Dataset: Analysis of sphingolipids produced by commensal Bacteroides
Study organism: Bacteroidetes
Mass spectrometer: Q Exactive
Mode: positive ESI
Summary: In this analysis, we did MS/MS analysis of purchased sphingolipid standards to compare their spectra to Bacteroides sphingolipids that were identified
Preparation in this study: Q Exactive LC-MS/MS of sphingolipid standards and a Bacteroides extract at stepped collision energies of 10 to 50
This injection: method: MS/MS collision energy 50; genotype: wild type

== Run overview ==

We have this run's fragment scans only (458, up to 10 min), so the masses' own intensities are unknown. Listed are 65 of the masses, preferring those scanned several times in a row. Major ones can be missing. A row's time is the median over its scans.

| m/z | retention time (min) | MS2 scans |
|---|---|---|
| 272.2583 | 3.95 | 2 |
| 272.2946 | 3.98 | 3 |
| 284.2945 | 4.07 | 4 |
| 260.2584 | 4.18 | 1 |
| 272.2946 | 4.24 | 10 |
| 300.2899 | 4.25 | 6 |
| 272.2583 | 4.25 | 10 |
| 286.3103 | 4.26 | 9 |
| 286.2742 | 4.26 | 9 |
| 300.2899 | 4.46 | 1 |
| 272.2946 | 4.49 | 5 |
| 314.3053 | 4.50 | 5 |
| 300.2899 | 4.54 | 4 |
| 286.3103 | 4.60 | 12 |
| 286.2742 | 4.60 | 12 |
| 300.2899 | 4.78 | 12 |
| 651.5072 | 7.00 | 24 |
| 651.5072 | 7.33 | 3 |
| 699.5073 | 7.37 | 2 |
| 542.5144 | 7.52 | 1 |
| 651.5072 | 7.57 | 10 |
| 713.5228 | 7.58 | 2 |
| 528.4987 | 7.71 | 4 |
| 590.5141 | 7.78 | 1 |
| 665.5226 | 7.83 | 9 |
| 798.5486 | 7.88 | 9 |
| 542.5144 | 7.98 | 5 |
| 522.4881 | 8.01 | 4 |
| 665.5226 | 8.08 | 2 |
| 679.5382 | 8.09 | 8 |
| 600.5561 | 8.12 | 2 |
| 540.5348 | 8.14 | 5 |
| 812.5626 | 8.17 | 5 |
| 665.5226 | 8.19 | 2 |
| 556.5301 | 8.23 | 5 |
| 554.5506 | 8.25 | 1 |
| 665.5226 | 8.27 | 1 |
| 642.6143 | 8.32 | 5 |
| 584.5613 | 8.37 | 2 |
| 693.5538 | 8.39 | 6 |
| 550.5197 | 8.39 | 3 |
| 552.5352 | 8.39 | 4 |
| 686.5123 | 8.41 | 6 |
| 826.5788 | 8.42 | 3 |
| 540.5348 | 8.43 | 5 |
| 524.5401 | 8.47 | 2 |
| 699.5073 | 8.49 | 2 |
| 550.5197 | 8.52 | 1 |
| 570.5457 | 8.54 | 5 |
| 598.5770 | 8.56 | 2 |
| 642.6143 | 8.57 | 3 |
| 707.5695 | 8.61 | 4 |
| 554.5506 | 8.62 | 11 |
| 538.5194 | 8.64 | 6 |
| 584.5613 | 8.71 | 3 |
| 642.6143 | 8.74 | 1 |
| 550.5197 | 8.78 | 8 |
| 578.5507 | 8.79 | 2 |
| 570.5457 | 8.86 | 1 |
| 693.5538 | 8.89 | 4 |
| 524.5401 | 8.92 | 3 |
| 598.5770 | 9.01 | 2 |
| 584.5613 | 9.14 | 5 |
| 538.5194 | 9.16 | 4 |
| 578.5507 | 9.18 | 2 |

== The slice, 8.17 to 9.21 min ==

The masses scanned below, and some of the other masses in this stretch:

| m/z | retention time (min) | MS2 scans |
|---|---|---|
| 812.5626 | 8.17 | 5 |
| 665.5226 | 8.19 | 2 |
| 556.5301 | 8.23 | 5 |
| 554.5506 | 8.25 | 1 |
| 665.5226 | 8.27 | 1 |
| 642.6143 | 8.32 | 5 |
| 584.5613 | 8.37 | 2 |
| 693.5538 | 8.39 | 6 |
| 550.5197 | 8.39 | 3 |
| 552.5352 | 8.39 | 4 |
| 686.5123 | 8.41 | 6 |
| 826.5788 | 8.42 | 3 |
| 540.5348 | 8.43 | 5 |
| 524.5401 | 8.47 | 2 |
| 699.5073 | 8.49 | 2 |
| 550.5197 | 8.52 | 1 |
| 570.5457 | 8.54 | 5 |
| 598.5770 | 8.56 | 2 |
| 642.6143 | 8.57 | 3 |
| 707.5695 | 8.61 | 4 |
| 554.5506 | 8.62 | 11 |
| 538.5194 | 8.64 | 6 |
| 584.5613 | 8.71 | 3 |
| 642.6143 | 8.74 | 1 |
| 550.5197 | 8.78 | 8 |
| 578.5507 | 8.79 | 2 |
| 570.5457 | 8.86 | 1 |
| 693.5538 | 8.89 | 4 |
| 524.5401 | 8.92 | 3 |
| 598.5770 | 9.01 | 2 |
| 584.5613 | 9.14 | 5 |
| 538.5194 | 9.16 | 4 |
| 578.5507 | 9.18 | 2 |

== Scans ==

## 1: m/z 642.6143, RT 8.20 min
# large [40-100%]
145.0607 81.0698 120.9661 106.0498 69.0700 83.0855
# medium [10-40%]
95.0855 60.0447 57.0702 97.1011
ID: By mass alone: 145.0607 C5H9N2O3+, 106.0498 C3H8NO3+, 97.1011 C7H13+, 95.0855 C7H11+, 83.0855 C6H11+, 81.0698 C6H9+, 69.0700 C5H9+, 60.0447 C2H6NO+, 57.0702 C4H9+. Formula: undetermined. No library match.

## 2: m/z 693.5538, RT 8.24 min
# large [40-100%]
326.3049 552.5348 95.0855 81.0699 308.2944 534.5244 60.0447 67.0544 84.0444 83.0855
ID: C37H78N2O7P+; most likely C37H77N2O7P as [M+H]+. No structure assigned. Confidence 0.94. Class: Organic phosphoric acids and derivatives.
Assigned peaks: 60.0447 = C2H6NO+; 67.0544 = C5H7+; 81.0699 = C6H9+; 83.0855 = C6H11+; 84.0444 = C4H6NO+; 95.0855 = C7H11+; 308.2944 = C20H38NO+; 326.3049 = C20H40NO2+; 534.5244 = C35H68NO2+; 552.5348 = C35H70NO3+

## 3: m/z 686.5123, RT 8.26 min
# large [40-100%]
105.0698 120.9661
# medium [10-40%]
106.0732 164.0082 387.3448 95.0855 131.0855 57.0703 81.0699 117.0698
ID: By mass alone: 131.0855 C10H11+, 117.0698 C9H9+, 105.0698 C8H9+, 95.0855 C7H11+, 81.0699 C6H9+, 57.0703 C4H9+. Formula: undetermined. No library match.

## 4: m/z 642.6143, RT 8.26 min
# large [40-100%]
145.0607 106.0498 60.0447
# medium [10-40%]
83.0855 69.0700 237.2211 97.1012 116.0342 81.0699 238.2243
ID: By mass alone: 145.0607 C5H9N2O3+, 116.0342 C4H6NO3+, 106.0498 C3H8NO3+, 97.1012 C7H13+, 83.0855 C6H11+, 81.0699 C6H9+, 69.0700 C5H9+, 60.0447 C2H6NO+. Formula: undetermined. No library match.

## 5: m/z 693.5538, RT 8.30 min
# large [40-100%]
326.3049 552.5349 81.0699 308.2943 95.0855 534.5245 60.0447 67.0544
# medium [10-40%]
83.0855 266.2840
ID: C37H78N2O7P+; most likely C37H77N2O7P as [M+H]+. No structure assigned. Confidence 0.94. Class: Organic phosphoric acids and derivatives.
Assigned peaks: 60.0447 = C2H6NO+; 67.0544 = C5H7+; 81.0699 = C6H9+; 83.0855 = C6H11+; 95.0855 = C7H11+; 266.2840 = C18H36N+; 308.2943 = C20H38NO+; 326.3049 = C20H40NO2+; 534.5245 = C35H68NO2+; 552.5349 = C35H70NO3+

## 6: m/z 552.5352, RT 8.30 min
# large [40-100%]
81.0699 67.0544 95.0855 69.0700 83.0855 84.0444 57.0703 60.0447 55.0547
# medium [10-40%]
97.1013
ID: Probably Cer 35:0;O3, C35H71NO4, as [M+H-H2O]+. Confidence 0.76.
Assigned peaks: 55.0547 = C4H7+; 57.0703 = C4H9+; 60.0447 = C2H6NO+; 67.0544 = C5H7+; 69.0700 = C5H9+; 81.0699 = C6H9+; 83.0855 = C6H11+; 84.0444 = C4H6NO+; 95.0855 = C7H11+; 97.1013 = C7H13+

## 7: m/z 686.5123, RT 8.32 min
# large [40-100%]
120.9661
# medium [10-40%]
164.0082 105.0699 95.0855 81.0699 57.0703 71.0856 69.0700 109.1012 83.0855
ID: By mass alone: 109.1012 C8H13+, 105.0699 C8H9+, 95.0855 C7H11+, 83.0855 C6H11+, 81.0699 C6H9+, 71.0856 C5H11+, 69.0700 C5H9+, 57.0703 C4H9+. Formula: undetermined. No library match.

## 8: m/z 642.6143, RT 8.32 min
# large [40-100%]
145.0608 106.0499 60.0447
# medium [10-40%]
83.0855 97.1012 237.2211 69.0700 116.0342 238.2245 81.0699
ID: By mass alone: 145.0608 C5H9N2O3+, 116.0342 C4H6NO3+, 106.0499 C3H8NO3+, 97.1012 C7H13+, 83.0855 C6H11+, 81.0699 C6H9+, 69.0700 C5H9+, 60.0447 C2H6NO+. Formula: undetermined. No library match.

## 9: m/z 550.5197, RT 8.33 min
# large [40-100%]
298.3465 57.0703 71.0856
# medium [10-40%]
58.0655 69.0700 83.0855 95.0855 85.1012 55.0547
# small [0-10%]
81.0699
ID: Level 4: C35H67NO3 | [M+H]+.
Assigned peaks: 55.0547 = C4H7+; 57.0703 = C4H9+; 58.0655 = C3H8N+; 69.0700 = C5H9+; 71.0856 = C5H11+; 81.0699 = C6H9+; 83.0855 = C6H11+; 85.1012 = C6H13+; 95.0855 = C7H11+; 298.3465 = C20H44N+

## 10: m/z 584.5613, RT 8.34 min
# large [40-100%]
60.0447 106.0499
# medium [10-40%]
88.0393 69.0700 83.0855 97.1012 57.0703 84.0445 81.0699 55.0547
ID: Formula only (level 4): ion C36H74NO4+; adduct uncertain.
Assigned peaks: 55.0547 = C4H7+; 57.0703 = C4H9+; 69.0700 = C5H9+; 81.0699 = C6H9+; 83.0855 = C6H11+; 97.1012 = C7H13+

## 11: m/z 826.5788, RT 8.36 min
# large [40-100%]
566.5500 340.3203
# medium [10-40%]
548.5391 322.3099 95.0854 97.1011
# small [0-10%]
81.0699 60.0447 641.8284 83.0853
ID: C42H85NO12P+; most likely C42H84NO12P as [M+H]+. No structure assigned. Confidence 0.94. Class: Sphingolipids.
Assigned peaks: 60.0447 = C2H6NO+; 81.0699 = C6H9+; 95.0854 = C7H11+; 97.1011 = C7H13+; 322.3099 = C21H40NO+; 340.3203 = C21H42NO2+; 548.5391 = C36H70NO2+; 566.5500 = C36H72NO3+

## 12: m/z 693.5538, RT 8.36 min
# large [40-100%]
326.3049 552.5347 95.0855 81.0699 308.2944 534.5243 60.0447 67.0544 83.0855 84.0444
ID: C37H78N2O7P+; most likely C37H77N2O7P as [M+H]+. No structure assigned. Confidence 0.94. Class: Organic phosphoric acids and derivatives.
Assigned peaks: 60.0447 = C2H6NO+; 67.0544 = C5H7+; 81.0699 = C6H9+; 83.0855 = C6H11+; 84.0444 = C4H6NO+; 95.0855 = C7H11+; 308.2944 = C20H38NO+; 326.3049 = C20H40NO2+; 534.5243 = C35H68NO2+; 552.5347 = C35H70NO3+

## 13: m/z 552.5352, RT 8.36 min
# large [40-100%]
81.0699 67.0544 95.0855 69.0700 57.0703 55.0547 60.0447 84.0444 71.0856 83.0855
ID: Probably Cer 35:0;O3, C35H71NO4, as [M+H-H2O]+. Confidence 0.76.
Assigned peaks: 55.0547 = C4H7+; 57.0703 = C4H9+; 60.0447 = C2H6NO+; 67.0544 = C5H7+; 69.0700 = C5H9+; 71.0856 = C5H11+; 81.0699 = C6H9+; 83.0855 = C6H11+; 84.0444 = C4H6NO+; 95.0855 = C7H11+

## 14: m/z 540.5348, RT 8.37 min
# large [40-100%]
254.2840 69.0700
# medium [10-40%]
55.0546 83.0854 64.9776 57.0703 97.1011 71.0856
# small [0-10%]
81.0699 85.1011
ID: C34H70NO3+ fits the precursor's mass; [M+H]+ of C34H69NO3. Structure not assigned.
Assigned peaks: 55.0546 = C4H7+; 57.0703 = C4H9+; 69.0700 = C5H9+; 71.0856 = C5H11+; 81.0699 = C6H9+; 83.0854 = C6H11+; 85.1011 = C6H13+; 97.1011 = C7H13+; 254.2840 = C17H36N+

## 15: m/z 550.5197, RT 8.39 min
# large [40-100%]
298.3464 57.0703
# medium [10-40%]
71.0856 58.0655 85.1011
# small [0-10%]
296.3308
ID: Best formula C35H67NO3 as [M+H]+; not identified further.
Assigned peaks: 57.0703 = C4H9+; 58.0655 = C3H8N+; 71.0856 = C5H11+; 85.1011 = C6H13+; 296.3308 = C20H42N+; 298.3464 = C20H44N+

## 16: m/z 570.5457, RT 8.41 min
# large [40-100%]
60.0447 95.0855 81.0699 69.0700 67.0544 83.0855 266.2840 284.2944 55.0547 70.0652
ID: Composition C35H72NO4+; not identified further. Confidence 1.00. Class: Sphingolipids.
Assigned peaks: 55.0547 = C4H7+; 60.0447 = C2H6NO+; 67.0544 = C5H7+; 69.0700 = C5H9+; 70.0652 = C4H8N+; 81.0699 = C6H9+; 83.0855 = C6H11+; 95.0855 = C7H11+; 266.2840 = C18H36N+; 284.2944 = C18H38NO+

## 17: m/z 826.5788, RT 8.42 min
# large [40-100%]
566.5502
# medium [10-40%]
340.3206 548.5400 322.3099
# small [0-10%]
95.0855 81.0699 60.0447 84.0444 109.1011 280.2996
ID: C42H85NO12P+; most likely C42H84NO12P as [M+H]+. No structure assigned. Confidence 0.98.
Assigned peaks: 60.0447 = C2H6NO+; 81.0699 = C6H9+; 84.0444 = C4H6NO+; 95.0855 = C7H11+; 109.1011 = C8H13+; 280.2996 = C19H38N+; 322.3099 = C21H40NO+; 340.3206 = C21H42NO2+; 548.5400 = C36H70NO2+; 566.5502 = C36H72NO3+

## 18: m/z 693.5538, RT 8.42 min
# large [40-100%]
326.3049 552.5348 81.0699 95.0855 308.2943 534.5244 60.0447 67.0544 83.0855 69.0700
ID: C37H78N2O7P+; most likely C37H77N2O7P as [M+H]+. No structure assigned. Confidence 0.94. Class: Organic phosphoric acids and derivatives.
Assigned peaks: 60.0447 = C2H6NO+; 67.0544 = C5H7+; 69.0700 = C5H9+; 81.0699 = C6H9+; 83.0855 = C6H11+; 95.0855 = C7H11+; 308.2943 = C20H38NO+; 326.3049 = C20H40NO2+; 534.5244 = C35H68NO2+; 552.5348 = C35H70NO3+

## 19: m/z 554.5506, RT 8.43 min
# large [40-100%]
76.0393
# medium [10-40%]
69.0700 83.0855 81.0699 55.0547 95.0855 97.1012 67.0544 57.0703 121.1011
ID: Composition C35H72NO3+; not identified further. A better scan would help confirm this. Confidence 0.94.
Assigned peaks: 55.0547 = C4H7+; 57.0703 = C4H9+; 67.0544 = C5H7+; 69.0700 = C5H9+; 76.0393 = C2H6NO2+; 81.0699 = C6H9+; 83.0855 = C6H11+; 95.0855 = C7H11+; 97.1012 = C7H13+; 121.1011 = C9H13+

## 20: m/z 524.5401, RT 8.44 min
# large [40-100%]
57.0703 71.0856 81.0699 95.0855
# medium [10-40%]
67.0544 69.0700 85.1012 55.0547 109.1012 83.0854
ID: Composition C34H70NO2+; not identified further. Confidence 0.97.
Assigned peaks: 55.0547 = C4H7+; 57.0703 = C4H9+; 67.0544 = C5H7+; 69.0700 = C5H9+; 71.0856 = C5H11+; 81.0699 = C6H9+; 83.0854 = C6H11+; 85.1012 = C6H13+; 95.0855 = C7H11+; 109.1012 = C8H13+

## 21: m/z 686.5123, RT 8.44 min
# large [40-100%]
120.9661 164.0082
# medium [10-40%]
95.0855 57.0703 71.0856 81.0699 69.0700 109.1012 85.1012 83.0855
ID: By mass alone: 109.1012 C8H13+, 95.0855 C7H11+, 85.1012 C6H13+, 83.0855 C6H11+, 81.0699 C6H9+, 71.0856 C5H11+, 69.0700 C5H9+, 57.0703 C4H9+. Formula: undetermined. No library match.

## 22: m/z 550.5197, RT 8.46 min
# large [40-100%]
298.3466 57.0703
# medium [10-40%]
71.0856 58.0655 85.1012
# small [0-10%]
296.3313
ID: C35H68NO3+ fits the precursor's mass; [M+H]+ of C35H67NO3. Structure not assigned.
Assigned peaks: 57.0703 = C4H9+; 58.0655 = C3H8N+; 71.0856 = C5H11+; 85.1012 = C6H13+; 296.3313 = C20H42N+; 298.3466 = C20H44N+

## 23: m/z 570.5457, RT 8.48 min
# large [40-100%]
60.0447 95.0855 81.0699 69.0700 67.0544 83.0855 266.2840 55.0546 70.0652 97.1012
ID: Composition C35H72NO4+; not identified further. Confidence 1.00.
Assigned peaks: 55.0546 = C4H7+; 60.0447 = C2H6NO+; 67.0544 = C5H7+; 69.0700 = C5H9+; 70.0652 = C4H8N+; 81.0699 = C6H9+; 83.0855 = C6H11+; 95.0855 = C7H11+; 97.1012 = C7H13+; 266.2840 = C18H36N+

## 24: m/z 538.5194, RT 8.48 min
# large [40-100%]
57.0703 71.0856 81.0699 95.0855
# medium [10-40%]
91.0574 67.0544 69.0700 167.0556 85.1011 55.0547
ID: Composition C34H68NO3+; not identified further. Confidence 0.99.
Assigned peaks: 55.0547 = C4H7+; 57.0703 = C4H9+; 67.0544 = C5H7+; 69.0700 = C5H9+; 71.0856 = C5H11+; 81.0699 = C6H9+; 85.1011 = C6H13+; 95.0855 = C7H11+

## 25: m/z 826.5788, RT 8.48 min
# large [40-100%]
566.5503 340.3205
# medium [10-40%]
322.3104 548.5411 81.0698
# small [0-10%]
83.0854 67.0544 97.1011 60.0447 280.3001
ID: C42H85NO12P+; most likely C42H84NO12P as [M+H]+. No structure assigned. Confidence 0.98. Class: Sphingolipids.
Assigned peaks: 60.0447 = C2H6NO+; 67.0544 = C5H7+; 81.0698 = C6H9+; 83.0854 = C6H11+; 97.1011 = C7H13+; 280.3001 = C19H38N+; 322.3104 = C21H40NO+; 340.3205 = C21H42NO2+; 548.5411 = C36H70NO2+; 566.5503 = C36H72NO3+

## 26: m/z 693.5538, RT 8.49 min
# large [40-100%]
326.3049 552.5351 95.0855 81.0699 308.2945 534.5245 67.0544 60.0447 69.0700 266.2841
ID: C37H78N2O7P+; most likely C37H77N2O7P as [M+H]+. No structure assigned. Confidence 0.94. Class: Organic phosphoric acids and derivatives.
Assigned peaks: 60.0447 = C2H6NO+; 67.0544 = C5H7+; 69.0700 = C5H9+; 81.0699 = C6H9+; 95.0855 = C7H11+; 266.2841 = C18H36N+; 308.2945 = C20H38NO+; 326.3049 = C20H40NO2+; 534.5245 = C35H68NO2+; 552.5351 = C35H70NO3+

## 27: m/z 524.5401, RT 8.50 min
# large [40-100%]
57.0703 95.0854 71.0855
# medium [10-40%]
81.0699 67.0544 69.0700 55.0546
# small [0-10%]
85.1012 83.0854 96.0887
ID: Composition C34H70NO2+; not identified further. Confidence 0.97.
Assigned peaks: 55.0546 = C4H7+; 57.0703 = C4H9+; 67.0544 = C5H7+; 69.0700 = C5H9+; 71.0855 = C5H11+; 81.0699 = C6H9+; 83.0854 = C6H11+; 85.1012 = C6H13+; 95.0854 = C7H11+

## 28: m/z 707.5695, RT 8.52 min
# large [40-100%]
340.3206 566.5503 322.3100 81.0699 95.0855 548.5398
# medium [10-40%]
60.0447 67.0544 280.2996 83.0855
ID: C38H80N2O7P+; most likely C38H79N2O7P as [M+H]+. No structure assigned. Confidence 0.96.
Assigned peaks: 60.0447 = C2H6NO+; 67.0544 = C5H7+; 81.0699 = C6H9+; 83.0855 = C6H11+; 95.0855 = C7H11+; 280.2996 = C19H38N+; 322.3100 = C21H40NO+; 340.3206 = C21H42NO2+; 548.5398 = C36H70NO2+; 566.5503 = C36H72NO3+

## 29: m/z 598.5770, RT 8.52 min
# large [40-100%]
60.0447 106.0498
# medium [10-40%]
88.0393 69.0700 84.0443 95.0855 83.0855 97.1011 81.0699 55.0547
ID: Formula only (level 4): ion C37H76NO4+; adduct uncertain.
Assigned peaks: 55.0547 = C4H7+; 69.0700 = C5H9+; 81.0699 = C6H9+; 83.0855 = C6H11+; 95.0855 = C7H11+; 97.1011 = C7H13+

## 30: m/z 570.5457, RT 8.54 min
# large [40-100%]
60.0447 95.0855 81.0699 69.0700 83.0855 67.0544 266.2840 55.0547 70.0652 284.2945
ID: Composition C35H72NO4+; not identified further. Confidence 1.00. Class: Sphingolipids.
Assigned peaks: 55.0547 = C4H7+; 60.0447 = C2H6NO+; 67.0544 = C5H7+; 69.0700 = C5H9+; 70.0652 = C4H8N+; 81.0699 = C6H9+; 83.0855 = C6H11+; 95.0855 = C7H11+; 266.2840 = C18H36N+; 284.2945 = C18H38NO+

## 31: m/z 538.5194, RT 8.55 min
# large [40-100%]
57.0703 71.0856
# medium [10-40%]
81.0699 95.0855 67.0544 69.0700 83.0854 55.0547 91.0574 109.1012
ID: Composition C34H68NO3+; not identified further. Confidence 0.99.
Assigned peaks: 55.0547 = C4H7+; 57.0703 = C4H9+; 67.0544 = C5H7+; 69.0700 = C5H9+; 71.0856 = C5H11+; 81.0699 = C6H9+; 83.0854 = C6H11+; 95.0855 = C7H11+; 109.1012 = C8H13+

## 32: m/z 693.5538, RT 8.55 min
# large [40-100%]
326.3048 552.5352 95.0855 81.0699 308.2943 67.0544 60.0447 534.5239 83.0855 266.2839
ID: C37H78N2O7P+; most likely C37H77N2O7P as [M+H]+. No structure assigned. Confidence 0.95. Class: Organic phosphoric acids and derivatives.
Assigned peaks: 60.0447 = C2H6NO+; 67.0544 = C5H7+; 81.0699 = C6H9+; 83.0855 = C6H11+; 95.0855 = C7H11+; 266.2839 = C18H36N+; 308.2943 = C20H38NO+; 326.3048 = C20H40NO2+; 534.5239 = C35H68NO2+; 552.5352 = C35H70NO3+

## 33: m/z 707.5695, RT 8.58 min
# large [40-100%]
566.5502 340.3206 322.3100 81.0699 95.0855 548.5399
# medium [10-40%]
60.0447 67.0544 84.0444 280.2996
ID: C38H80N2O7P+; most likely C38H79N2O7P as [M+H]+. No structure assigned. Confidence 0.96. Class: Organic phosphoric acids and derivatives.
Assigned peaks: 60.0447 = C2H6NO+; 67.0544 = C5H7+; 81.0699 = C6H9+; 84.0444 = C4H6NO+; 95.0855 = C7H11+; 280.2996 = C19H38N+; 322.3100 = C21H40NO+; 340.3206 = C21H42NO2+; 548.5399 = C36H70NO2+; 566.5502 = C36H72NO3+

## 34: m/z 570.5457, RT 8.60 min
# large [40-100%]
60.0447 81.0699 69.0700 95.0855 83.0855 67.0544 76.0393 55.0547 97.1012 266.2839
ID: Composition C35H72NO4+; not identified further. Confidence 1.00. Class: Sphingolipids.
Assigned peaks: 55.0547 = C4H7+; 60.0447 = C2H6NO+; 67.0544 = C5H7+; 69.0700 = C5H9+; 76.0393 = C2H6NO2+; 81.0699 = C6H9+; 83.0855 = C6H11+; 95.0855 = C7H11+; 97.1012 = C7H13+; 266.2839 = C18H36N+

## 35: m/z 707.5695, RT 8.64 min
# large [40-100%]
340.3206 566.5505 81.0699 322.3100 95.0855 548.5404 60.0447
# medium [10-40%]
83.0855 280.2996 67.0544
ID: C38H80N2O7P+; most likely C38H79N2O7P as [M+H]+. No structure assigned. Confidence 0.96. Class: Organic phosphoric acids and derivatives.
Assigned peaks: 60.0447 = C2H6NO+; 67.0544 = C5H7+; 81.0699 = C6H9+; 83.0855 = C6H11+; 95.0855 = C7H11+; 280.2996 = C19H38N+; 322.3100 = C21H40NO+; 340.3206 = C21H42NO2+; 548.5404 = C36H70NO2+; 566.5505 = C36H72NO3+

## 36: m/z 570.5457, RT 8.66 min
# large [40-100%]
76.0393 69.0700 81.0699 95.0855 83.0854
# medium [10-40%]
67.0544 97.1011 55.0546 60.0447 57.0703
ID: Composition C35H72NO4+; not identified further. Confidence 1.00. Class: Sphingolipids.
Assigned peaks: 55.0546 = C4H7+; 57.0703 = C4H9+; 60.0447 = C2H6NO+; 67.0544 = C5H7+; 69.0700 = C5H9+; 76.0393 = C2H6NO2+; 81.0699 = C6H9+; 83.0854 = C6H11+; 95.0855 = C7H11+; 97.1011 = C7H13+

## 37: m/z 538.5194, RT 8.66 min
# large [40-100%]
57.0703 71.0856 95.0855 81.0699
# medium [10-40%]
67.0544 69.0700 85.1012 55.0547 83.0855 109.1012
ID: Composition C34H68NO3+; not identified further. Confidence 0.99.
Assigned peaks: 55.0547 = C4H7+; 57.0703 = C4H9+; 67.0544 = C5H7+; 69.0700 = C5H9+; 71.0856 = C5H11+; 81.0699 = C6H9+; 83.0855 = C6H11+; 85.1012 = C6H13+; 95.0855 = C7H11+; 109.1012 = C8H13+

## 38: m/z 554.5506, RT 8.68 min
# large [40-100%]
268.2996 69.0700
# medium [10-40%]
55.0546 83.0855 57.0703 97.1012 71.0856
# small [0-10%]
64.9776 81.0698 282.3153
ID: Composition C35H72NO3+; not identified further. Confidence 0.96.
Assigned peaks: 55.0546 = C4H7+; 57.0703 = C4H9+; 69.0700 = C5H9+; 71.0856 = C5H11+; 81.0698 = C6H9+; 83.0855 = C6H11+; 97.1012 = C7H13+; 268.2996 = C18H38N+; 282.3153 = C19H40N+

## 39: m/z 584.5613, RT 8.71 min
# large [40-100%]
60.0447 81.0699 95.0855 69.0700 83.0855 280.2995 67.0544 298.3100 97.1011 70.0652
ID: The ion is best explained as C36H74NO4+.
Assigned peaks: 67.0544 = C5H7+; 69.0700 = C5H9+; 81.0699 = C6H9+; 83.0855 = C6H11+; 95.0855 = C7H11+; 97.1011 = C7H13+; 280.2995 = C19H38N+; 298.3100 = C19H40NO+

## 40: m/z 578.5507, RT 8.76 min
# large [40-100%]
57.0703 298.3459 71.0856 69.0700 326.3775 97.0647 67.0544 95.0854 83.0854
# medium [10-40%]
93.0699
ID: Best ion formula, uncertain: C37H72NO3+. Confidence 0.56.
Assigned peaks: 57.0703 = C4H9+; 67.0544 = C5H7+; 69.0700 = C5H9+; 71.0856 = C5H11+; 83.0854 = C6H11+; 93.0699 = C7H9+; 95.0854 = C7H11+; 97.0647 = C6H9O+; 298.3459 = C20H44N+; 326.3775 = C22H48N+

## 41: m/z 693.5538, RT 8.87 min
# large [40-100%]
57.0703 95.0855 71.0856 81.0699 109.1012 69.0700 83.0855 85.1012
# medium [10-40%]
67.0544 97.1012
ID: By mass alone: 109.1012 C8H13+, 97.1012 C7H13+, 95.0855 C7H11+, 85.1012 C6H13+, 83.0855 C6H11+, 81.0699 C6H9+, 71.0856 C5H11+, 69.0700 C5H9+, 67.0544 C5H7+, 57.0703 C4H9+. Formula: undetermined. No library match.

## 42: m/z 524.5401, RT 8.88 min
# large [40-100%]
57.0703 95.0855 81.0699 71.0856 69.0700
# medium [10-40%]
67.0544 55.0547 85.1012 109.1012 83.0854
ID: Composition C34H70NO2+; not identified further. Confidence 0.97.
Assigned peaks: 55.0547 = C4H7+; 57.0703 = C4H9+; 67.0544 = C5H7+; 69.0700 = C5H9+; 71.0856 = C5H11+; 81.0699 = C6H9+; 83.0854 = C6H11+; 85.1012 = C6H13+; 95.0855 = C7H11+; 109.1012 = C8H13+

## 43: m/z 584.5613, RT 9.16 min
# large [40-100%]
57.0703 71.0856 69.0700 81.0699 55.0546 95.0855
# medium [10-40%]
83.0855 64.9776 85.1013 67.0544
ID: Best ion formula, uncertain: C36H74NO4+.
Assigned peaks: 55.0546 = C4H7+; 57.0703 = C4H9+; 67.0544 = C5H7+; 69.0700 = C5H9+; 71.0856 = C5H11+; 81.0699 = C6H9+; 83.0855 = C6H11+; 85.1013 = C6H13+; 95.0855 = C7H11+

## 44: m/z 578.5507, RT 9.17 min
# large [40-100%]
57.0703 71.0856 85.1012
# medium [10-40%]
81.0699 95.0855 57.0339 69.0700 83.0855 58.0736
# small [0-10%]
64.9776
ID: Ranked ion formulas (unconfirmed): C37H72NO3+ 0.82. Top candidate: [M+H]+ of C37H71NO3. Assuming C37H72NO3+: peaks explained: 95.0855 C7H11+, 85.1012 C6H13+, 83.0855 C6H11+, 81.0699 C6H9+, 71.0856 C5H11+, 69.0700 C5H9+, 57.0703 C4H9+, 57.0339 C3H5O+. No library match.

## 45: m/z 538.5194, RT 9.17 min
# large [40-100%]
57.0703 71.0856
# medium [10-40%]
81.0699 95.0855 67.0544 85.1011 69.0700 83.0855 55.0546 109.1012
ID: Composition C34H68NO3+; not identified further. Confidence 0.99.
Assigned peaks: 55.0546 = C4H7+; 57.0703 = C4H9+; 67.0544 = C5H7+; 69.0700 = C5H9+; 71.0856 = C5H11+; 81.0699 = C6H9+; 83.0855 = C6H11+; 85.1011 = C6H13+; 95.0855 = C7H11+; 109.1012 = C8H13+

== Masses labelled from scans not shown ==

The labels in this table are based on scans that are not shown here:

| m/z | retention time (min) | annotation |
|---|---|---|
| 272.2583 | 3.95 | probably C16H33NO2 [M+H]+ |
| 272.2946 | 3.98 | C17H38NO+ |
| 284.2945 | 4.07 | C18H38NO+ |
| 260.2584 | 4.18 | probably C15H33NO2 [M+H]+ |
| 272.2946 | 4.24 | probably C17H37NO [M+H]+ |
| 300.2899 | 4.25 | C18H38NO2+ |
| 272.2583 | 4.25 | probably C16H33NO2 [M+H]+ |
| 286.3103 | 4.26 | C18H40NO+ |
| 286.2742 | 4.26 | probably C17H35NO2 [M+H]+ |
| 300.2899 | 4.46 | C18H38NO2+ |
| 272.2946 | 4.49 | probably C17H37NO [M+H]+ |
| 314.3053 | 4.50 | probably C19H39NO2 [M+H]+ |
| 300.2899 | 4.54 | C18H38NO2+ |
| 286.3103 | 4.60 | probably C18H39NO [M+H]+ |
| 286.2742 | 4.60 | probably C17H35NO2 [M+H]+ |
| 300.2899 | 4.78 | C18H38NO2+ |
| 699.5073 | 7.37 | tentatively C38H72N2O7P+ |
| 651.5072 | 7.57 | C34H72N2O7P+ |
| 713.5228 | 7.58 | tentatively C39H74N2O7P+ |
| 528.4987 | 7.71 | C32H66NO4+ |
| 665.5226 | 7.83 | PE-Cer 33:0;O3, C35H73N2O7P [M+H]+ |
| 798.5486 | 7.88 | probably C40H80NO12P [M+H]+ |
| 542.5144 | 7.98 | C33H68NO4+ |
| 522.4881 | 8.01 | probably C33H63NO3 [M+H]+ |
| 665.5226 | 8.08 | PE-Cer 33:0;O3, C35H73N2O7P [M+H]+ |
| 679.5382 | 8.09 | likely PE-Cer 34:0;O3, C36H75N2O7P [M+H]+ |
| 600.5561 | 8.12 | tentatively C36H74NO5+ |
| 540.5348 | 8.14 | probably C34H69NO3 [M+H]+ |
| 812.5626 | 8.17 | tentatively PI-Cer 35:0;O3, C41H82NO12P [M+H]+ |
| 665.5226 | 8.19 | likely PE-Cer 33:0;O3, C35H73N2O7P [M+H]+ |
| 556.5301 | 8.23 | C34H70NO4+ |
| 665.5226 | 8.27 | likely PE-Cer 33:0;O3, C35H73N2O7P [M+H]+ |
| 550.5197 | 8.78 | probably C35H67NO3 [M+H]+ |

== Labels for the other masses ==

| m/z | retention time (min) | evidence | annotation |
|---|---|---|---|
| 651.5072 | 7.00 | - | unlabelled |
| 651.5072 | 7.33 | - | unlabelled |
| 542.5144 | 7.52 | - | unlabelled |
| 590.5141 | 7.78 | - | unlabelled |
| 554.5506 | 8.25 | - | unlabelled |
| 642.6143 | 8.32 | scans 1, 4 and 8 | unlabelled |
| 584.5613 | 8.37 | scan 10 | C36H74NO4+ |
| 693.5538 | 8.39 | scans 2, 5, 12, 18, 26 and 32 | probably C37H77N2O7P [M+H]+ |
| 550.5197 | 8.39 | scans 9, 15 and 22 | probably C35H67NO3 [M+H]+ |
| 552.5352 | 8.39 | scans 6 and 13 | likely Cer 35:0;O3, C35H71NO4 [M+H-H2O]+ |
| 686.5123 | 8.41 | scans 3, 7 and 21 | unlabelled |
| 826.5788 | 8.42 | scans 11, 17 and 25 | probably C42H84NO12P [M+H]+ |
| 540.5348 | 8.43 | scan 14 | probably C34H69NO3 [M+H]+ |
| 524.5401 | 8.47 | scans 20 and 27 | C34H70NO2+ |
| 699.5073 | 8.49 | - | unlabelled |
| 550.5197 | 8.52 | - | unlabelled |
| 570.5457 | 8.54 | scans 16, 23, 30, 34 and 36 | C35H72NO4+ |
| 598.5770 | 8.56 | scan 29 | C37H76NO4+ |
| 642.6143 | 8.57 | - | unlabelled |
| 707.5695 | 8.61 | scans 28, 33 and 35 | probably C38H79N2O7P [M+H]+ |
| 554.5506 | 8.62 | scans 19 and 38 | probably C35H72NO3+ |
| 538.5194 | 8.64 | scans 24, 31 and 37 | C34H68NO3+ |
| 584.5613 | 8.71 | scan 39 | C36H74NO4+ |
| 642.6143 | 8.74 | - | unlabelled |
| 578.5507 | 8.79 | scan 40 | tentatively C37H72NO3+ |
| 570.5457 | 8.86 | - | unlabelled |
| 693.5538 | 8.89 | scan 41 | unlabelled |
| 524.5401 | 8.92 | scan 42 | C34H70NO2+ |
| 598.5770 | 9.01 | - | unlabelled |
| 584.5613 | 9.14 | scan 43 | tentatively C36H74NO4+ |
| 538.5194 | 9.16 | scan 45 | C34H68NO3+ |
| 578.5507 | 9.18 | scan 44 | unlabelled |